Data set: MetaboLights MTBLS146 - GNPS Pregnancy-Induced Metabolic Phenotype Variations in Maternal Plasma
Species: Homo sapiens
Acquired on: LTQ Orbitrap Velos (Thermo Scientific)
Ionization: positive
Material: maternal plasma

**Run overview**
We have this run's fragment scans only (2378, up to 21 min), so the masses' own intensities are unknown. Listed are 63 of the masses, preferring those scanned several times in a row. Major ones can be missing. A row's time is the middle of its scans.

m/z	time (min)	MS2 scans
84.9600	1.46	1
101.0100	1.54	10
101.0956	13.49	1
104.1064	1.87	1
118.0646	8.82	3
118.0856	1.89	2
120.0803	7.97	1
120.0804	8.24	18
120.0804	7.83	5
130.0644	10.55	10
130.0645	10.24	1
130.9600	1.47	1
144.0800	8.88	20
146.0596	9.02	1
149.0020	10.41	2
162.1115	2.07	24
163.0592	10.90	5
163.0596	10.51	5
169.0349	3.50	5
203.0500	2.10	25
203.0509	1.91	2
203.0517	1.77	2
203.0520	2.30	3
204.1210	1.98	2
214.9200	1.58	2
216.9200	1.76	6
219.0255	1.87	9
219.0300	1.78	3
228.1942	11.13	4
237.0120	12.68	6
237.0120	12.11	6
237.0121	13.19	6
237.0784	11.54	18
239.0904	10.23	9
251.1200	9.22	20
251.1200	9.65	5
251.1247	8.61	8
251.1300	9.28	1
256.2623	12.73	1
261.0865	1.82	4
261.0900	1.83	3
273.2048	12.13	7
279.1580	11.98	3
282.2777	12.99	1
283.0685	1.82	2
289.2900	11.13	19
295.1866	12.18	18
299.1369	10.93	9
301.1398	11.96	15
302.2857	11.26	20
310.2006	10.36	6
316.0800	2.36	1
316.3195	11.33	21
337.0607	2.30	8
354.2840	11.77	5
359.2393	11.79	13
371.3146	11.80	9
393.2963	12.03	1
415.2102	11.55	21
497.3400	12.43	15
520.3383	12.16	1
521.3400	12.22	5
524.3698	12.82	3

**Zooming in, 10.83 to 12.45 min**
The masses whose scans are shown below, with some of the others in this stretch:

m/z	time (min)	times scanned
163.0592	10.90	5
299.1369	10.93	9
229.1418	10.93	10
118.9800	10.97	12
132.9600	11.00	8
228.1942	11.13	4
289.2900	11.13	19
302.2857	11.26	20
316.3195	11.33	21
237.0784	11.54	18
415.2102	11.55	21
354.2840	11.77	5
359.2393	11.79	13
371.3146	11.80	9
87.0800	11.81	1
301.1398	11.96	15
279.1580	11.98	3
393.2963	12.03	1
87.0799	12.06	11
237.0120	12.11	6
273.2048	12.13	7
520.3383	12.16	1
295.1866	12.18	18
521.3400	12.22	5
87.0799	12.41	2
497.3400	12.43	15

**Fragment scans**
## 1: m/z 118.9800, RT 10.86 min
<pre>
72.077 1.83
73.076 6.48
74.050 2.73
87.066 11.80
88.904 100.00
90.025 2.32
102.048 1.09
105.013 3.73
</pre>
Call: Reads as inorganic or metal-containing ion. This scan alone may not settle the call. Estimated probability 0.78.

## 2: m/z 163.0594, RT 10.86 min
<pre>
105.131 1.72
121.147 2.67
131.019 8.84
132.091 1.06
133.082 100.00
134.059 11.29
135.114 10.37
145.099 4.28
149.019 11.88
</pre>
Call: Best ion formula, uncertain: C6H11O5+. This scan alone may not settle the call. Much of the strong signal is not assigned to this ion.

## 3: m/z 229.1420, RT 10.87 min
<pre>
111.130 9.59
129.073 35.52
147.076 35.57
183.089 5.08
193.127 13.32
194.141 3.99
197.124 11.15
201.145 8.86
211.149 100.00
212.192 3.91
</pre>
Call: Best ion formula, uncertain: C12H21O4+. This scan alone may not settle the call. Much of the strong signal is not assigned to this ion.

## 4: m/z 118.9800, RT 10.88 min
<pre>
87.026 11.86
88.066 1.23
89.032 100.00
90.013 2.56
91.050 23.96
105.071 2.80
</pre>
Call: Reads as inorganic or metal-containing ion. This scan alone may not settle the call. Estimated probability 0.78.

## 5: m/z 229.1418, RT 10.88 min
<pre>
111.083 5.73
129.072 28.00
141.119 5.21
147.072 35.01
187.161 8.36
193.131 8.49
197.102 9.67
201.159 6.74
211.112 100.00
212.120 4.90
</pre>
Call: Best ion formula, uncertain: C12H21O4+. This scan alone may not settle the call. Much of the strong signal is not assigned to this ion.

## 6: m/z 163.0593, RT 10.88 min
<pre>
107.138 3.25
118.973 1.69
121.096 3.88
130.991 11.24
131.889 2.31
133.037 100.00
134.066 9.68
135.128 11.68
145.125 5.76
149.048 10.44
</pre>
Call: Best ion formula, uncertain: C6H11O5+. This scan alone may not settle the call. Much of the strong signal is not assigned to this ion.

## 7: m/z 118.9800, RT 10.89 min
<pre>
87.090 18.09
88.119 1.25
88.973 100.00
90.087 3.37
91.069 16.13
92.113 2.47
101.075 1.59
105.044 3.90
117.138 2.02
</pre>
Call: Reads as inorganic or metal-containing ion. Estimated probability 0.80.

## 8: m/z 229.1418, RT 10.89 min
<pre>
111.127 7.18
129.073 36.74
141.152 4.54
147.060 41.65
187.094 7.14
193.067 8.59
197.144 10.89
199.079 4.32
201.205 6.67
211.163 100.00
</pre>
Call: Best ion formula, uncertain: C12H21O4+. This scan alone may not settle the call. Much of the strong signal is not assigned to this ion.

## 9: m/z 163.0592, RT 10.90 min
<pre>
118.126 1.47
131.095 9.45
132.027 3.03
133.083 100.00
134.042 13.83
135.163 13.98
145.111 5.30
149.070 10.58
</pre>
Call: Best ion formula, uncertain: C6H11O5+. This scan alone may not settle the call. Much of the strong signal is not assigned to this ion.

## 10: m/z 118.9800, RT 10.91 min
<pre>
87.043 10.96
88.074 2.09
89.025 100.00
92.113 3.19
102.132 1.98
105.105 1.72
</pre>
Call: Reads as inorganic or metal-containing ion. This scan alone may not settle the call. Estimated probability 0.78.

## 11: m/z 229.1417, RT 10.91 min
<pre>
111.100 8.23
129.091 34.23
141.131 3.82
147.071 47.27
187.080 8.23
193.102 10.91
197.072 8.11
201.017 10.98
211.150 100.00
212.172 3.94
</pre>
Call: Best ion formula, uncertain: C12H21O4+. This scan alone may not settle the call. Much of the strong signal is not assigned to this ion.

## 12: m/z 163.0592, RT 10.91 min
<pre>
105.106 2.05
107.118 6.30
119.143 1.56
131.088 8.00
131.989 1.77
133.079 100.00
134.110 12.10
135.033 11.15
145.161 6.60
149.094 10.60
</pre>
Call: Best ion formula, uncertain: C6H11O5+. This scan alone may not settle the call. Much of the strong signal is not assigned to this ion.

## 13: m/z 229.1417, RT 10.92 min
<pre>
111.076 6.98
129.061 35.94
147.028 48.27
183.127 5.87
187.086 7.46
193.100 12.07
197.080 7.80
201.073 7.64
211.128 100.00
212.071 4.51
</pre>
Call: Best ion formula, uncertain: C12H21O4+. This scan alone may not settle the call.

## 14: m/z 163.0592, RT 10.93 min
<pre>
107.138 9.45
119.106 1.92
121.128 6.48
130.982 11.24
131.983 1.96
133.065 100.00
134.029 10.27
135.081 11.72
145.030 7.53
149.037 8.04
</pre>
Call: Best ion formula, uncertain: C6H11O5+. This scan alone may not settle the call. Much of the strong signal is not assigned to this ion.

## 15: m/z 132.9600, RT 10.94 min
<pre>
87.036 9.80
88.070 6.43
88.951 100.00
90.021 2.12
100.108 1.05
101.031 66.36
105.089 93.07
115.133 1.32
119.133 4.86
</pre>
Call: Reads as inorganic or metal-containing ion. This scan alone may not settle the call. Estimated probability 0.78.

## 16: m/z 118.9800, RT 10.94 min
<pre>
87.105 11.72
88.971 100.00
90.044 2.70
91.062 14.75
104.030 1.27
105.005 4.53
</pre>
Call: Reads as inorganic or metal-containing ion. This scan alone may not settle the call. Estimated probability 0.78.

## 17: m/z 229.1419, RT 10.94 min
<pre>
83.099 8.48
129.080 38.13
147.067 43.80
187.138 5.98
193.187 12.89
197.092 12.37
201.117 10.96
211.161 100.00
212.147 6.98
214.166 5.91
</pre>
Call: Best ion formula, uncertain: C12H21O4+. This scan alone may not settle the call. Much of the strong signal is not assigned to this ion.

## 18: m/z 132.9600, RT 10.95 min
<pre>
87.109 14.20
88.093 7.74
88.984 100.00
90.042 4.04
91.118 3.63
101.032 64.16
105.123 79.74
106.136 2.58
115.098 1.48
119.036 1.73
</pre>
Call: Reads as inorganic or metal-containing ion. This scan alone may not settle the call. Estimated probability 0.78.

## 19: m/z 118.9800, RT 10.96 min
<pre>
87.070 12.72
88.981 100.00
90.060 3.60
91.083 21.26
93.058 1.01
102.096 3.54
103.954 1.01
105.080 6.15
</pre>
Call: Reads as inorganic or metal-containing ion. Estimated probability 0.80.

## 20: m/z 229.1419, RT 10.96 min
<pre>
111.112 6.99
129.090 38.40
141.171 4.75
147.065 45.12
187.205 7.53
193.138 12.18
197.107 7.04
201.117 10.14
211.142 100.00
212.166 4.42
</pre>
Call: Best ion formula, uncertain: C12H21O4+. This scan alone may not settle the call. Much of the strong signal is not assigned to this ion.

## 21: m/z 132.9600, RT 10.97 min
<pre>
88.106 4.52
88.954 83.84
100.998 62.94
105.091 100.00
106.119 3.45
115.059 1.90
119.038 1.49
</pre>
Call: Reads as inorganic or metal-containing ion. This scan alone may not settle the call. Estimated probability 0.78.

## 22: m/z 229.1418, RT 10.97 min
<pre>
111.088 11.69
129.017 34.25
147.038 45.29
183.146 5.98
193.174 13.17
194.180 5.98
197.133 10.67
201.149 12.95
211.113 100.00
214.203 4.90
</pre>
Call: Best ion formula, uncertain: C12H21O4+. This scan alone may not settle the call. Much of the strong signal is not assigned to this ion.

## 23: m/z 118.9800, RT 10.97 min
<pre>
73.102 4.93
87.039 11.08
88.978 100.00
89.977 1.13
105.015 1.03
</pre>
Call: Reads as inorganic or metal-containing ion. Estimated probability 0.65.

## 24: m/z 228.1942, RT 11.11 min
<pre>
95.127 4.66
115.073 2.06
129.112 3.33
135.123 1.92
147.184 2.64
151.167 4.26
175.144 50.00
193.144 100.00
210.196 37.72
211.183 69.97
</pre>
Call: Best ion formula, uncertain: C13H26NO2+. This scan alone may not settle the call. Much of the strong signal is not assigned to this ion.

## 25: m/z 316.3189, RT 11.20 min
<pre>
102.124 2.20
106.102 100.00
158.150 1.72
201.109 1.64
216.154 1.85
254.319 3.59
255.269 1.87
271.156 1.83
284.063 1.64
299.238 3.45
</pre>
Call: Best ion formula, uncertain: C19H42NO2+. This scan alone may not settle the call. Much of the strong signal is not assigned to this ion.

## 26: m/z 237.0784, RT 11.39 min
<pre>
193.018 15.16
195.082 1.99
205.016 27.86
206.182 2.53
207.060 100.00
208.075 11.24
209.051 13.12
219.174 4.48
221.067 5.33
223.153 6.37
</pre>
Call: Reads as siloxane background ion. This scan alone may not settle the call. Estimated probability 0.93.

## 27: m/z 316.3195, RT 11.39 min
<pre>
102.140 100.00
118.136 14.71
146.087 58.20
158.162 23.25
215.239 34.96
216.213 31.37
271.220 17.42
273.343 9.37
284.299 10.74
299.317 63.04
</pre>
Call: Best ion formula, uncertain: C19H42NO2+. This scan alone may not settle the call. Much of the strong signal is not assigned to this ion.

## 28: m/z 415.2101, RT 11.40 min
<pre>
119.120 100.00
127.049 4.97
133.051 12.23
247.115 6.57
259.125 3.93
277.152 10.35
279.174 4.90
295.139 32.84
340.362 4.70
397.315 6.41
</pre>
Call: Best ion formula, uncertain: C22H32NaO6+. This scan alone may not settle the call. Much of the strong signal is not assigned to this ion.

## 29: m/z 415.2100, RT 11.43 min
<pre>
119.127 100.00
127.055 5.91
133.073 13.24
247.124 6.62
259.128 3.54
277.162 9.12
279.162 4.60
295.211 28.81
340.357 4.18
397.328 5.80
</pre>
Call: Best ion formula, uncertain: C22H32NaO6+. This scan alone may not settle the call. Much of the strong signal is not assigned to this ion.

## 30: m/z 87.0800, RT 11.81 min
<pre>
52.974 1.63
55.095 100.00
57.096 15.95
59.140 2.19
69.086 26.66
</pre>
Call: Best ion formula, uncertain: C5H11O+. This scan alone may not settle the call. Much of the strong signal is not assigned to this ion.

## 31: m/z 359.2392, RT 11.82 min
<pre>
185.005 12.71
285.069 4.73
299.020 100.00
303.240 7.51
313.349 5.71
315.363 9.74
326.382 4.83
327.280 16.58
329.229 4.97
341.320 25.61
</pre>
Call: Reads as siloxane background ion. This scan alone may not settle the call. Estimated probability 0.93.

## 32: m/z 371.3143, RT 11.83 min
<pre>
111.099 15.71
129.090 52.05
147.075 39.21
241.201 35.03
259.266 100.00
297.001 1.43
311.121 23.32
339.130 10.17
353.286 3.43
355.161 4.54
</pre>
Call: Best ion formula, uncertain: C22H43O4+. This scan alone may not settle the call. Much of the strong signal is not assigned to this ion.

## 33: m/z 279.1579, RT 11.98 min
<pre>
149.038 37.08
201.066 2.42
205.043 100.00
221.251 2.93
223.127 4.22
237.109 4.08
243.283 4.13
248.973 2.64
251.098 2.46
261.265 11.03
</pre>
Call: Best ion formula, uncertain: C16H23O4+. This scan alone may not settle the call. Much of the strong signal is not assigned to this ion.

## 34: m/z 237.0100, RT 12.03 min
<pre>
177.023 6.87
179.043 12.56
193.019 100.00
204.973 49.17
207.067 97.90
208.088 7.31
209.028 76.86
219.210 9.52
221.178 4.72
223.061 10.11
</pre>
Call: Reads as inorganic or metal-containing ion. This scan alone may not settle the call. Estimated probability 0.71.

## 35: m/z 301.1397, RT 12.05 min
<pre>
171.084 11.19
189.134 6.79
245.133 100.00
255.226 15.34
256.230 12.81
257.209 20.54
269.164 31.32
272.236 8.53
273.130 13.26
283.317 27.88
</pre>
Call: Best ion formula, uncertain: C16H22NaO4+. This ion alone may not settle the call. Much of the strong signal is not assigned to this ion.

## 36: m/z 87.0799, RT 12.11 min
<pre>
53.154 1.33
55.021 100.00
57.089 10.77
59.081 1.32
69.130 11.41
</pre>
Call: Best ion formula, uncertain: C5H11O+. This scan alone may not settle the call. Much of the strong signal is not assigned to this ion.

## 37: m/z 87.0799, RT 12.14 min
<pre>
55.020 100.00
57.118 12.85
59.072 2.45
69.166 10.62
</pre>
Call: Best ion formula, uncertain: C5H11O+. This scan alone may not settle the call. Much of the strong signal is not assigned to this ion.

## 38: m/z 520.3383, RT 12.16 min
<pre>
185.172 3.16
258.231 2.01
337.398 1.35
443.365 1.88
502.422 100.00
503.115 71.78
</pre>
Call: Best ion formula, uncertain: C26H51NO7P+. This scan alone may not settle the call. Much of the strong signal is not assigned to this ion.

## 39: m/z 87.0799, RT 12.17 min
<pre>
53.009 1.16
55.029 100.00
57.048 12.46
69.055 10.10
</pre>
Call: Composition C5H11O+; not identified further. This scan alone may not settle the call. Much of the strong signal is not assigned to this ion.

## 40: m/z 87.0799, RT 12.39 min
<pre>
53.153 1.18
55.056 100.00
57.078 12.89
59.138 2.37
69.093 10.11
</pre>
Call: Best ion formula, uncertain: C5H11O+. This scan alone may not settle the call. Much of the strong signal is not assigned to this ion.

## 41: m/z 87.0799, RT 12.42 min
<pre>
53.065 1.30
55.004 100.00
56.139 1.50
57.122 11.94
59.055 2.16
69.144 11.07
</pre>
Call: Best ion formula, uncertain: C5H11O+. This scan alone may not settle the call. Much of the strong signal is not assigned to this ion.

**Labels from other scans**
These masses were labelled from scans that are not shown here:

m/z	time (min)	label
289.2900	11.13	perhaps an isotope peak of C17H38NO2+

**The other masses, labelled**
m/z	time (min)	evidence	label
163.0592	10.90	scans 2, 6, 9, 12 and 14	tentatively C6H11O5+ (the spectrum may be mixed)
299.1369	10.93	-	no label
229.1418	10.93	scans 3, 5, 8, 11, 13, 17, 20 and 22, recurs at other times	tentatively C12H21O4+ (the spectrum may be mixed) (perhaps background, or a peak's tail)
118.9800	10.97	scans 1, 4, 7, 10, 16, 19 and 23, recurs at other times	probably an inorganic or metal-containing ion (perhaps background, or a peak's tail)
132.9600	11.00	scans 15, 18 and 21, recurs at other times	probably an inorganic or metal-containing ion (perhaps background, or a peak's tail)
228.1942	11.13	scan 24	tentatively C13H26NO2+ (the spectrum may be mixed)
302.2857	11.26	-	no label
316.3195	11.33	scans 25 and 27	tentatively C19H42NO2+ (the spectrum may be mixed)
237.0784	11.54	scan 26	probably a siloxane background ion
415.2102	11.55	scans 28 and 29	tentatively C22H32NaO6+ (the spectrum may be mixed)
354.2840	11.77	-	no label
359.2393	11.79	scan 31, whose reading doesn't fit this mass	no label
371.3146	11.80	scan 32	tentatively C22H43O4+ (the spectrum may be mixed)
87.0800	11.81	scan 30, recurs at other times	tentatively C5H11O+ (the spectrum may be mixed) (perhaps background, or a peak's tail)
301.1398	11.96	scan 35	tentatively C16H22NaO4+ (the spectrum may be mixed)
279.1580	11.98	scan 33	tentatively C16H23O4+ (the spectrum may be mixed)
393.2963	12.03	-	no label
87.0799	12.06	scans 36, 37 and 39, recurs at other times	tentatively C5H11O+ (the spectrum may be mixed) (perhaps background, or a peak's tail)
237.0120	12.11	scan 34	probably an inorganic or metal-containing ion
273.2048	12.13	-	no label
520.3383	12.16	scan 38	tentatively C26H51NO7P+ (the spectrum may be mixed)
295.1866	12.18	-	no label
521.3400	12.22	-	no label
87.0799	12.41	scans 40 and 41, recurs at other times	tentatively C5H11O+ (the spectrum may be mixed) (perhaps background, or a peak's tail)
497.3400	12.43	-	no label